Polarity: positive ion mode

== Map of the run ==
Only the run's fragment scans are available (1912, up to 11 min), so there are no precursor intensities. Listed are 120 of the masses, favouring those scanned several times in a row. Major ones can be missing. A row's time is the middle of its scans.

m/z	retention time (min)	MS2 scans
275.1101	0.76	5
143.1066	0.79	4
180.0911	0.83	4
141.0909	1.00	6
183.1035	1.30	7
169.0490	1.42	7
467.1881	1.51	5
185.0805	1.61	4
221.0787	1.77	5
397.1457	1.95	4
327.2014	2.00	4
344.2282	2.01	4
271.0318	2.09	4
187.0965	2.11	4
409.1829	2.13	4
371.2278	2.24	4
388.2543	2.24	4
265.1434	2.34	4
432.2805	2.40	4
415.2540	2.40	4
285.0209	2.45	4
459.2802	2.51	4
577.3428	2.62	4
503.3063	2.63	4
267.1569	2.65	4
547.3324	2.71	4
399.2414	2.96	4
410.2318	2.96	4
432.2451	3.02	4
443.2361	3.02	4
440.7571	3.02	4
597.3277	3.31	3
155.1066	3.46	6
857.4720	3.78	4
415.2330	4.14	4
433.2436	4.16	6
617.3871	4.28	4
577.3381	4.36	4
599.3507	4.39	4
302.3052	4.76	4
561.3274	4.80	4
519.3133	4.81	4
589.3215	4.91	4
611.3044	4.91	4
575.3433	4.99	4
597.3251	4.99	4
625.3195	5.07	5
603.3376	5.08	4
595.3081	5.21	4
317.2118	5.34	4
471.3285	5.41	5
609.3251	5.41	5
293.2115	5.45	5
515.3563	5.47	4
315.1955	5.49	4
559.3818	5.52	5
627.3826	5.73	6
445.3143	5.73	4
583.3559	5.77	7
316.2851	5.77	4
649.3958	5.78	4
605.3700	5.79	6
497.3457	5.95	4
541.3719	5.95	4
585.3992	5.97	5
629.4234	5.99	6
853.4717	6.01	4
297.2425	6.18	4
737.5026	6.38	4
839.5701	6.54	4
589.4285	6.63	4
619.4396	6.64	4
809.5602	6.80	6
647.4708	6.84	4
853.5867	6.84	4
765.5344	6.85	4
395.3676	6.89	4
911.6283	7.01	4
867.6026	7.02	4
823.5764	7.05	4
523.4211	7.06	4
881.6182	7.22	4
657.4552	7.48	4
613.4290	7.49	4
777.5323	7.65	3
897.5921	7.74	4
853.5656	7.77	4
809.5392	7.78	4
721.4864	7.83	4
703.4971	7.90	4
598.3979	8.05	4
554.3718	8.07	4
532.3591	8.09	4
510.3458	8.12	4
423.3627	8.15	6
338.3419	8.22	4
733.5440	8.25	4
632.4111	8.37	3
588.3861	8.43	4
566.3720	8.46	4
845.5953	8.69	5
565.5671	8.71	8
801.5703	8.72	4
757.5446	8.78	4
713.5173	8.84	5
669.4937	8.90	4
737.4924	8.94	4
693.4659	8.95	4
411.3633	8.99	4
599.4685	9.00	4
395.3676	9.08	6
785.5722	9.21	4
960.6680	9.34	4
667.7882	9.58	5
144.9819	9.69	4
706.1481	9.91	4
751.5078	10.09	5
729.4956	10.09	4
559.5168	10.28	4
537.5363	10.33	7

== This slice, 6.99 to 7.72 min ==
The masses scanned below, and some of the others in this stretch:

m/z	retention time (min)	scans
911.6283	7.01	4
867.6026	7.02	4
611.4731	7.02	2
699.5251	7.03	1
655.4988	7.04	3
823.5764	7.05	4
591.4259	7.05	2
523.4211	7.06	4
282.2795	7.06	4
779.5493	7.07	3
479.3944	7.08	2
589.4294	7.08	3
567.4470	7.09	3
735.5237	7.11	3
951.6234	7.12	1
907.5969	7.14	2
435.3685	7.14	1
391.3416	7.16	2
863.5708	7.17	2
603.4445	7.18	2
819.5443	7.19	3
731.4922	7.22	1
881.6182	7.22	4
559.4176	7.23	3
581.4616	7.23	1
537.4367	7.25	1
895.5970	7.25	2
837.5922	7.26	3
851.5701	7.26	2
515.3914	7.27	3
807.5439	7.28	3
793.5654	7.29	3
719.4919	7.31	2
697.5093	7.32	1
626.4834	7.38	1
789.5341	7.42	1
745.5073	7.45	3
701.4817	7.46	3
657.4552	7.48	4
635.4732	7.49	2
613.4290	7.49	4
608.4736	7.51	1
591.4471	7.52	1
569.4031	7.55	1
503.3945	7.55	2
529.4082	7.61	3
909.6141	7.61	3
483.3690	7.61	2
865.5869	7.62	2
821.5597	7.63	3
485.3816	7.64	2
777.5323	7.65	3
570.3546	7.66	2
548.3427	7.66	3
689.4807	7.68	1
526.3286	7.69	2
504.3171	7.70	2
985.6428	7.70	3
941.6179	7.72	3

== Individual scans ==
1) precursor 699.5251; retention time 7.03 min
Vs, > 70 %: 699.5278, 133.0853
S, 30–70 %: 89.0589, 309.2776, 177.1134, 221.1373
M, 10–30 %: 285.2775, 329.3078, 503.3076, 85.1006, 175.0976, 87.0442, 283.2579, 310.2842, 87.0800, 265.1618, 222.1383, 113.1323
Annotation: C36H75O12+; most likely C36H74O12 as [M+H]+. No structure assigned. Class: Organooxygen compounds.
Ranked candidates for C36H74O12 [M+H]+:
- 0.47 CCCCCCCCCCCCCCOCCOCCOCCOCCOCCOCCOCCOCCOCCOCCOCCO
- 0.53 none of these
Fragment ions:
- 699.5278 precursor
- 503.3076 C22H47O12+
- 309.2776 C20H37O2+
- 285.2775 C18H37O2+
- 221.1373 C10H21O5+
- 133.0853 C6H13O3+
- 113.1323 C8H17+
- 89.0589 C4H9O2+
- 87.0800 C5H11O+
- 87.0442 C4H7O2+
- 85.1006 C6H13+

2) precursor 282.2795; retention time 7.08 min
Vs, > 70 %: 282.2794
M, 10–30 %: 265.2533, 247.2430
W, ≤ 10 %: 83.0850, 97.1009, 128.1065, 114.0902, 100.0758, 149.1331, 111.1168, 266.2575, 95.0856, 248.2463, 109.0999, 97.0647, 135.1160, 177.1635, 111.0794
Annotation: A weak lead: FA 18:1 amide, C18H35NO, [M+H]+.
Fragment ions:
- 282.2794 precursor
- 265.2533 C18H33O+ (NH3 lost)
- 149.1331 C11H17+
- 135.1160 C10H15+
- 128.1065 C7H14NO+
- 114.0902 C6H12NO+
- 111.1168 C8H15+
- 111.0794 C7H11O+
- 100.0758 C5H10NO+
- 97.1009 C7H13+
- 97.0647 C6H9O+
- 95.0856 C7H11+
- 83.0850 C6H11+

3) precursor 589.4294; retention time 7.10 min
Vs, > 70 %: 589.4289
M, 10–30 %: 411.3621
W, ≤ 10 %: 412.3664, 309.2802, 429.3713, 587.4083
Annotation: Ion formula probably C30H62NaO9+. This ion alone may not settle the call.

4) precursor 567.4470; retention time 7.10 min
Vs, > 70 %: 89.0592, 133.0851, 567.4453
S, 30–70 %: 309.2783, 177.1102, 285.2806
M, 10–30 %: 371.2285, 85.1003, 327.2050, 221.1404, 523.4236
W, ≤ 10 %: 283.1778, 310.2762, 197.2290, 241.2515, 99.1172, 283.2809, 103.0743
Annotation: C30H63O9+; most likely C30H62O9 as [M+H]+. No structure assigned. A better scan would help confirm this.
Ranked candidates for C30H62O9 [M+H]+:
- 0.32 CCCCCCCCCCCCCCOCCOCCOCCOCCOCCOCCOCCOCCO
- 0.68 none of these
Fragment ions:
- 567.4453 precursor
- 371.2285 C16H35O9+
- 309.2783 C20H37O2+
- 241.2515 C16H33O+
- 133.0851 C6H13O3+
- 103.0743 C5H11O2+
- 99.1172 C7H15+
- 89.0592 C4H9O2+
- 85.1003 C6H13+

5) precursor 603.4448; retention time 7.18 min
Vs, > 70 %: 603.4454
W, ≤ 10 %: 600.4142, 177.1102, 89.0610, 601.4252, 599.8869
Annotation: Ion formula probably C31H64NaO9+. This ion alone may not settle the call.

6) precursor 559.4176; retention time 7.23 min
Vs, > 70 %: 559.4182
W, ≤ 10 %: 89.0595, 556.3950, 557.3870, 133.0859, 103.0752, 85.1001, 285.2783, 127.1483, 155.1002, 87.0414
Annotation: C29H60NaO8+; most likely C29H60O8 as [M+Na]+. No structure assigned. A better scan would help confirm this.
Ranked candidates for C29H60O8 [M+Na]+:
- 0.08 CCCCCCCCCCCCCCCOCCOCCOCCOCCOCCOCCOCCO
- 0.06 CCCCCCCCCCCCOCCOCCOCCOCCOCCCCCOCCOCCO
- 0.86 none of these
Fragment ions:
- 559.4182 precursor
- 285.2783 C18H37O2+
- 127.1483 C9H19+
- 103.0752 C5H11O2+
- 85.1001 C6H13+

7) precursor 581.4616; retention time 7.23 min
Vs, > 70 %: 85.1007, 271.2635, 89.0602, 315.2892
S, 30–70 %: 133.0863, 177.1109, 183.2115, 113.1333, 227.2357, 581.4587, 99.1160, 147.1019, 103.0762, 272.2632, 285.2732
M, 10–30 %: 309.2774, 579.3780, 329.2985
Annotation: [M+H]+ of C31H64O9; a weak lead is CCCCCCCCCCCCOCC(C)OCC(C)OCC(C)OCCOCCOCCOCCOCCO or something close to it. Class: Organooxygen compounds.
Fragment ions:
- 581.4587 precursor
- 315.2892 C19H39O3+
- 309.2774 C20H37O2+
- 271.2635 C17H35O2+
- 227.2357 C15H31O+
- 147.1019 C7H15O3+
- 99.1160 C7H15+
- 85.1007 C6H13+

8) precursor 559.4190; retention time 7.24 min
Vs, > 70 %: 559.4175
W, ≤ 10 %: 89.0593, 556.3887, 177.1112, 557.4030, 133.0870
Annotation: Ion formula probably C29H60NaO8+. A better scan would help confirm this.

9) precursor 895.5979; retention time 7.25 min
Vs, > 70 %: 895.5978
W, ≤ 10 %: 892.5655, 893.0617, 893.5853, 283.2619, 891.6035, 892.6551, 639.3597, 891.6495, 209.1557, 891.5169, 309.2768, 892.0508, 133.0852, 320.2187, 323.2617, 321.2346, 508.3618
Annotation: Ion formula probably C44H88NaO16+. This ion alone may not settle the call.

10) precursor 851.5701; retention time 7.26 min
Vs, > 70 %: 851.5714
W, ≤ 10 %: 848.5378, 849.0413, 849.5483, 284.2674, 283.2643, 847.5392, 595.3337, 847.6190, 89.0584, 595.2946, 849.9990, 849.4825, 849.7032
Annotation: Ion formula probably C42H84NaO15+. This ion alone may not settle the call.

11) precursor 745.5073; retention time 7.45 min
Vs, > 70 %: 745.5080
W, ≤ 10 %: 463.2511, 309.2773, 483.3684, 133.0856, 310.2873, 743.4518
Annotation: Ion formula probably C38H74NaO12+. A better scan would help confirm this.
Ranked candidates for C38H74O12 [M+Na]+:
- 0.12 CCCCCCCCC=CCCCCCCCC(=O)OCCOCCOCCOCCOCCOCCOCCOCCOCCOCCO (in silico)
- 0.88 none of these
Fragment ions:
- 745.5080 precursor
- 483.3684 C28H51O6+
- 133.0856 C6H13O3+

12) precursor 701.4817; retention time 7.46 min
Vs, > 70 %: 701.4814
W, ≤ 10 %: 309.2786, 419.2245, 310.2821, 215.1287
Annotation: [M+Na]+ of C36H70O11; a weak lead is CCCCCCCCC=CCCCCCCCC(=O)OCCOCCOCCOCCOCCOCCOCCOCCOCCO or something close to it.
Fragment ions:
- 701.4814 precursor
- 419.2245 C18H36NaO9+
- 309.2786 C20H37O2+

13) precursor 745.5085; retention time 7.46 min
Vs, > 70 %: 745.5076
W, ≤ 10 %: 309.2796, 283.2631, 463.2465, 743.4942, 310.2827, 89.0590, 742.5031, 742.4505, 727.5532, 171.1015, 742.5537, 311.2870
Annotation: Composition C38H74NaO12+; not identified further. A better scan would help confirm this.

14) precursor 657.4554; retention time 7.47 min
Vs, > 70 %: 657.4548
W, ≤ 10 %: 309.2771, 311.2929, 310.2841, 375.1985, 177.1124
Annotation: [M+Na]+ of C34H66O10; a weak lead is CCCCCCCCC=CCCCCCCCC(=O)OCCOCCOCCOCCOCCOCCOCCOCCO or something close to it. Class: Fatty Acyls.
Fragment ions:
- 657.4548 precursor
- 375.1985 C16H32NaO8+
- 311.2929 C20H39O2+

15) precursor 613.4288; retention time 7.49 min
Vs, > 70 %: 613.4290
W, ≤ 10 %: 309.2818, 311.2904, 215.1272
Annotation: Ion formula probably C32H62NaO9+. A better scan would help confirm this.

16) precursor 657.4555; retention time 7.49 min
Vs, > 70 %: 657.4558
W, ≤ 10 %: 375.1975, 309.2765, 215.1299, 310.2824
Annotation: [M+Na]+ of C34H66O10; a weak lead is CCCCCCCCC=CCCCCCCCC(=O)OCCOCCOCCOCCOCCOCCOCCOCCO or something close to it. Class: Fatty Acyls.
Fragment ions:
- 657.4558 precursor
- 375.1975 C16H32NaO8+
- 309.2765 C18H38NaO2+

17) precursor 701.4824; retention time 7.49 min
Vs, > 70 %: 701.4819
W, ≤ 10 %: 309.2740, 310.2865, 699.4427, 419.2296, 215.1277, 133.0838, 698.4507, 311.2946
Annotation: Ion formula probably C36H70NaO11+. A better scan would help confirm this.

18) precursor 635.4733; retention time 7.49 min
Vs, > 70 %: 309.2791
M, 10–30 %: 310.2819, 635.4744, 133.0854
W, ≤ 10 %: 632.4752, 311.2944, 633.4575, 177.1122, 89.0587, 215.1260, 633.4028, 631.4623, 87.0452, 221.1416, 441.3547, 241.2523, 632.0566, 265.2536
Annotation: Elutes with scan 14, and the two masses fit one molecule, C34H66O10, as [M+Na]+ there and [M+H]+ here. [M+H]+ of C34H66O10; a weak lead is CCCCCCCCC=CCCCCCCCC(=O)OCCOCCOCCOCCOCCOCCOCCOCCO or something close to it.
Fragment ions:
- 635.4744 precursor
- 311.2944 C20H39O2+
- 309.2791 C20H37O2+

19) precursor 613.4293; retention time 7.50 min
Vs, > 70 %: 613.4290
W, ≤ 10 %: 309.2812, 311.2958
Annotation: Ion formula probably C32H62NaO9+. A better scan would help confirm this.

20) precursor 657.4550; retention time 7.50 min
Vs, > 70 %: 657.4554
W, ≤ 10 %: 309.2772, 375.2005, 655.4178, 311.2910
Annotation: [M+Na]+ of C34H66O10; a weak lead is CCCCCCCCC=CCCCCCCCC(=O)OCCOCCOCCOCCOCCOCCOCCOCCO or something close to it. A better scan would help confirm this.
Fragment ions:
- 657.4554 precursor
- 375.2005 C18H31O8+

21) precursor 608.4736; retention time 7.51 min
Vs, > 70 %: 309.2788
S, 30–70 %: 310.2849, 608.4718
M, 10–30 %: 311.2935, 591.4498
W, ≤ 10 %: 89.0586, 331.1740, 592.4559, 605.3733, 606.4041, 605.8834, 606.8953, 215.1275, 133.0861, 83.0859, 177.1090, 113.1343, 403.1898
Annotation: C32H66NO9+; most likely C32H62O9 as [M+NH4]+. No structure assigned. Class: Fatty Acyls.
Ranked candidates for C32H62O9 [M+NH4]+:
- 0.17 CCCCCCCCC=CCCCCCCCC(=O)OCCOCCOCCOCCOCCOCCOCCO (in silico)
- 0.83 none of these
Fragment ions:
- 608.4718 precursor
- 331.1740 C16H27O7+
- 311.2935 C20H39O2+
- 309.2788 C20H37O2+

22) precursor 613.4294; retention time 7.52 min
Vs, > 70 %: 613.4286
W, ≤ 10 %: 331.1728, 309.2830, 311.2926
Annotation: Elutes with scan 21, and the two masses fit one molecule, C32H62O9, as [M+NH4]+ there and [M+Na]+ here. The ion is then C32H62NaO9+.
Ranked candidates for C32H62O9 [M+Na]+:
- 0.20 CCCCCCCCC=CCCCCCCCC(=O)OCCOCCOCCOCCOCCOCCOCCO (in silico)
- 0.80 none of these
Fragment ions:
- 613.4286 precursor
- 331.1728 C14H28NaO7+
- 311.2926 C20H39O2+

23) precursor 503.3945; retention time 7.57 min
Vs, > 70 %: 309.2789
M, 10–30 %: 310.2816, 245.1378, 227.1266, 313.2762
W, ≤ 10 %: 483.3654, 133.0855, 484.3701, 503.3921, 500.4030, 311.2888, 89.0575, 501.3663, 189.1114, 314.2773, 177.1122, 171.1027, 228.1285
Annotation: C28H55O7+; most likely C28H54O7 as [M+H]+. No structure assigned. Class: Fatty Acyls.
Fragment ions:
- 503.3921 precursor
- 309.2789 C20H37O2+
- 245.1378 C12H21O5+
- 227.1266 C12H19O4+

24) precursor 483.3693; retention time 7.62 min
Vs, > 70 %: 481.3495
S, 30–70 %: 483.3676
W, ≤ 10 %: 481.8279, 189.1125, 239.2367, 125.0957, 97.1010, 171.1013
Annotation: Ion formula probably C28H51O6+. A better scan would help confirm this.

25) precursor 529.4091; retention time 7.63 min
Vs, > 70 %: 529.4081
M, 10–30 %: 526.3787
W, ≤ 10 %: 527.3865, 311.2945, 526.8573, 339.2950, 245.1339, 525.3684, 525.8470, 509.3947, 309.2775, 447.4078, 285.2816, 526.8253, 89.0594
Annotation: Ion formula probably C28H58NaO7+. This ion alone may not settle the call.

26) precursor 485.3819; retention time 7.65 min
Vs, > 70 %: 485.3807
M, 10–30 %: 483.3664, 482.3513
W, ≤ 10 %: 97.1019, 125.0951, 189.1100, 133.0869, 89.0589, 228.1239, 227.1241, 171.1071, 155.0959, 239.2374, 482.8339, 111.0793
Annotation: Ion formula probably C26H54NaO6+. A better scan would help confirm this.

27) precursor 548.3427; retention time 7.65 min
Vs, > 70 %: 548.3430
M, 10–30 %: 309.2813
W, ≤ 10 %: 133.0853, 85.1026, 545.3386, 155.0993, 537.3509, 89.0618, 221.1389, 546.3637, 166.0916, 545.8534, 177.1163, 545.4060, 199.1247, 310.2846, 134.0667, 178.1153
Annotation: No annotation.

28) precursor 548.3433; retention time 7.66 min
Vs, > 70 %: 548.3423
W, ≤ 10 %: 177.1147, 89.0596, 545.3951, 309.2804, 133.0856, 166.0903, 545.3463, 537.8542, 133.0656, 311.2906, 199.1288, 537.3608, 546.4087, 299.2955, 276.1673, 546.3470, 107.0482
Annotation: Ion formula probably C27H50NO10+.

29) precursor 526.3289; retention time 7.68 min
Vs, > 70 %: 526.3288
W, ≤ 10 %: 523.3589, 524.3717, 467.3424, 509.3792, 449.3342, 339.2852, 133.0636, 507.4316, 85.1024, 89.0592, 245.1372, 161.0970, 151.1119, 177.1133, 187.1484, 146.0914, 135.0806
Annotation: Fragments with one fitting formula: 151.1119 C10H15O+, 146.0914 C5H12N3O2+, 135.0806 C9H11O+, 89.0592 C4H9O2+. Often a marker: 89.0592 (polyethylene glycol unit); isomers are possible.

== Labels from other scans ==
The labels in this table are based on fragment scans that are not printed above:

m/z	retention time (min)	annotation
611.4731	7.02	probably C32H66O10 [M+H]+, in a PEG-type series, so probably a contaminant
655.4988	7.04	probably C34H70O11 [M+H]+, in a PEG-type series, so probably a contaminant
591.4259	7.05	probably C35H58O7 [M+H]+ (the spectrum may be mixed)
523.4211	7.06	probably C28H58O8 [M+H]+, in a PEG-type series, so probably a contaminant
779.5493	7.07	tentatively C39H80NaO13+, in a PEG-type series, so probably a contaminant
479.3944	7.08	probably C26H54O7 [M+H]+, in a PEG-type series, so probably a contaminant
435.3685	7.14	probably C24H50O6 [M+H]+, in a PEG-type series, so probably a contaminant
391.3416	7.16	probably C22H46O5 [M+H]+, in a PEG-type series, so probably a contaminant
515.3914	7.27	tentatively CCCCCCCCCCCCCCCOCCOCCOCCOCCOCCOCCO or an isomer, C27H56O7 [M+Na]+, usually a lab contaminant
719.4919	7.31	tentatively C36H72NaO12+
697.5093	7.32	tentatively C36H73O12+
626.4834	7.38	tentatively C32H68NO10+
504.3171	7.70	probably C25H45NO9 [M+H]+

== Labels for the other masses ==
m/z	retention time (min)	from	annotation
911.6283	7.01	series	probably a PEG-type polymer or detergent, in a series with steps of C2H4O
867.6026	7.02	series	probably a PEG-type polymer or detergent, in a series with steps of C2H4O
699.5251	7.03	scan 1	probably C36H74O12 [M+H]+, in a PEG-type series, so probably a contaminant
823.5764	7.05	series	probably a PEG-type polymer or detergent, in a series with steps of C2H4O
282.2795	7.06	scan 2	tentatively FA 18:1 amide, C18H35NO [M+H]+, usually a lab contaminant
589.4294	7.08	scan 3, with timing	probably [M+Na]+ of the molecule that gives 567.4470 (C30H62O9), in a PEG-type series, so probably a contaminant
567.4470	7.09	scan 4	probably C30H62O9 [M+H]+, in a PEG-type series, so probably a contaminant
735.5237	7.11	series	probably a PEG-type polymer or detergent, in a series with steps of C2H4O
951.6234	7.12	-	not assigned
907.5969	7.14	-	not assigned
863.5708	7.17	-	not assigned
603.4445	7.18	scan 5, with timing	probably [M+Na]+ of the molecule that gives 581.4616 (C31H64O9), usually a lab contaminant
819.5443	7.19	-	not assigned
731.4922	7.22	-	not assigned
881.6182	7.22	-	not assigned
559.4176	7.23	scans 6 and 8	probably C29H60O8 [M+Na]+, in a PEG-type series, so probably a contaminant
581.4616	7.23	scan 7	tentatively CCCCCCCCCCCCOCC(C)OCC(C)OCC(C)OCCOCCOCCOCCOCCO or an isomer, C31H64O9 [M+H]+, usually a lab contaminant
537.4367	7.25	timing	probably [M+H]+ of the molecule that gives 559.4176 (C29H60O8), in a PEG-type series, so probably a contaminant
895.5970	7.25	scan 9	tentatively C44H88NaO16+
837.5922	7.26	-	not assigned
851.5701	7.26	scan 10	tentatively C42H84NaO15+
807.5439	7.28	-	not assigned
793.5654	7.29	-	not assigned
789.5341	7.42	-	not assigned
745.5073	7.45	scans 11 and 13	tentatively C38H74NaO12+
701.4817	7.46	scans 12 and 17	tentatively CCCCCCCCC=CCCCCCCCC(=O)OCCOCCOCCOCCOCCOCCOCCOCCOCCO or an isomer, C36H70O11 [M+Na]+, usually a lab contaminant
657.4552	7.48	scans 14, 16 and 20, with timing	probably [M+Na]+ of the molecule that gives 635.4732 (C34H66O10), usually a lab contaminant
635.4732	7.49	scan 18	tentatively CCCCCCCCC=CCCCCCCCC(=O)OCCOCCOCCOCCOCCOCCOCCOCCO or an isomer, C34H66O10 [M+H]+, usually a lab contaminant
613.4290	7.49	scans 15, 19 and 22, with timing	probably [M+Na]+ of the molecule that gives 608.4736 (C32H62O9)
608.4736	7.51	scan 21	probably C32H62O9 [M+NH4]+
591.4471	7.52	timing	probably [M+H]+ of the molecule that gives 608.4736 (C32H62O9)
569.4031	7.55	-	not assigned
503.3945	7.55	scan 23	probably C28H54O7 [M+H]+
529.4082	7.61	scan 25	tentatively C28H58NaO7+
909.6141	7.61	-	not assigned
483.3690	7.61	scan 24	tentatively C28H51O6+
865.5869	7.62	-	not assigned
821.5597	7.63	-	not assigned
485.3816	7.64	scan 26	tentatively C26H54NaO6+
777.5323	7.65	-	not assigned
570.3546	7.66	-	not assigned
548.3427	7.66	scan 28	tentatively C27H50NO10+
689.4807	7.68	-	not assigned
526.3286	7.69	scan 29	not assigned
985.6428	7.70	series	probably a PEG-type polymer or detergent, in a series with steps of C2H4O
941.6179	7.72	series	probably a PEG-type polymer or detergent, in a series with steps of C2H4O

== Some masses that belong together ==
- At 7.09 min, 2 masses probably come from one molecule, C30H62O9, in a PEG-type series, so probably a contaminant: 567.4470 [M+H]+ and 589.4294 [M+Na]+.
- At 7.23 min, 2 masses probably come from one molecule, C29H60O8, in a PEG-type series, so probably a contaminant: 559.4176 [M+Na]+ and 537.4367 [M+H]+.
- At 7.23 min, 2 masses probably come from one molecule, tentatively CCCCCCCCCCCCOCC(C)OCC(C)OCC(C)OCCOCCOCCOCCOCCO or an isomer (C31H64O9), usually a lab contaminant: 581.4616 [M+H]+ and 603.4445 [M+Na]+.
- At 7.49 min, 2 masses probably come from one molecule, tentatively CCCCCCCCC=CCCCCCCCC(=O)OCCOCCOCCOCCOCCOCCOCCOCCO or an isomer (C34H66O10), usually a lab contaminant: 635.4732 [M+H]+ and 657.4552 [M+Na]+.
- At 7.51 min, 3 masses probably come from one molecule, C32H62O9: 608.4736 [M+NH4]+, 591.4471 [M+H]+ and 613.4290 [M+Na]+.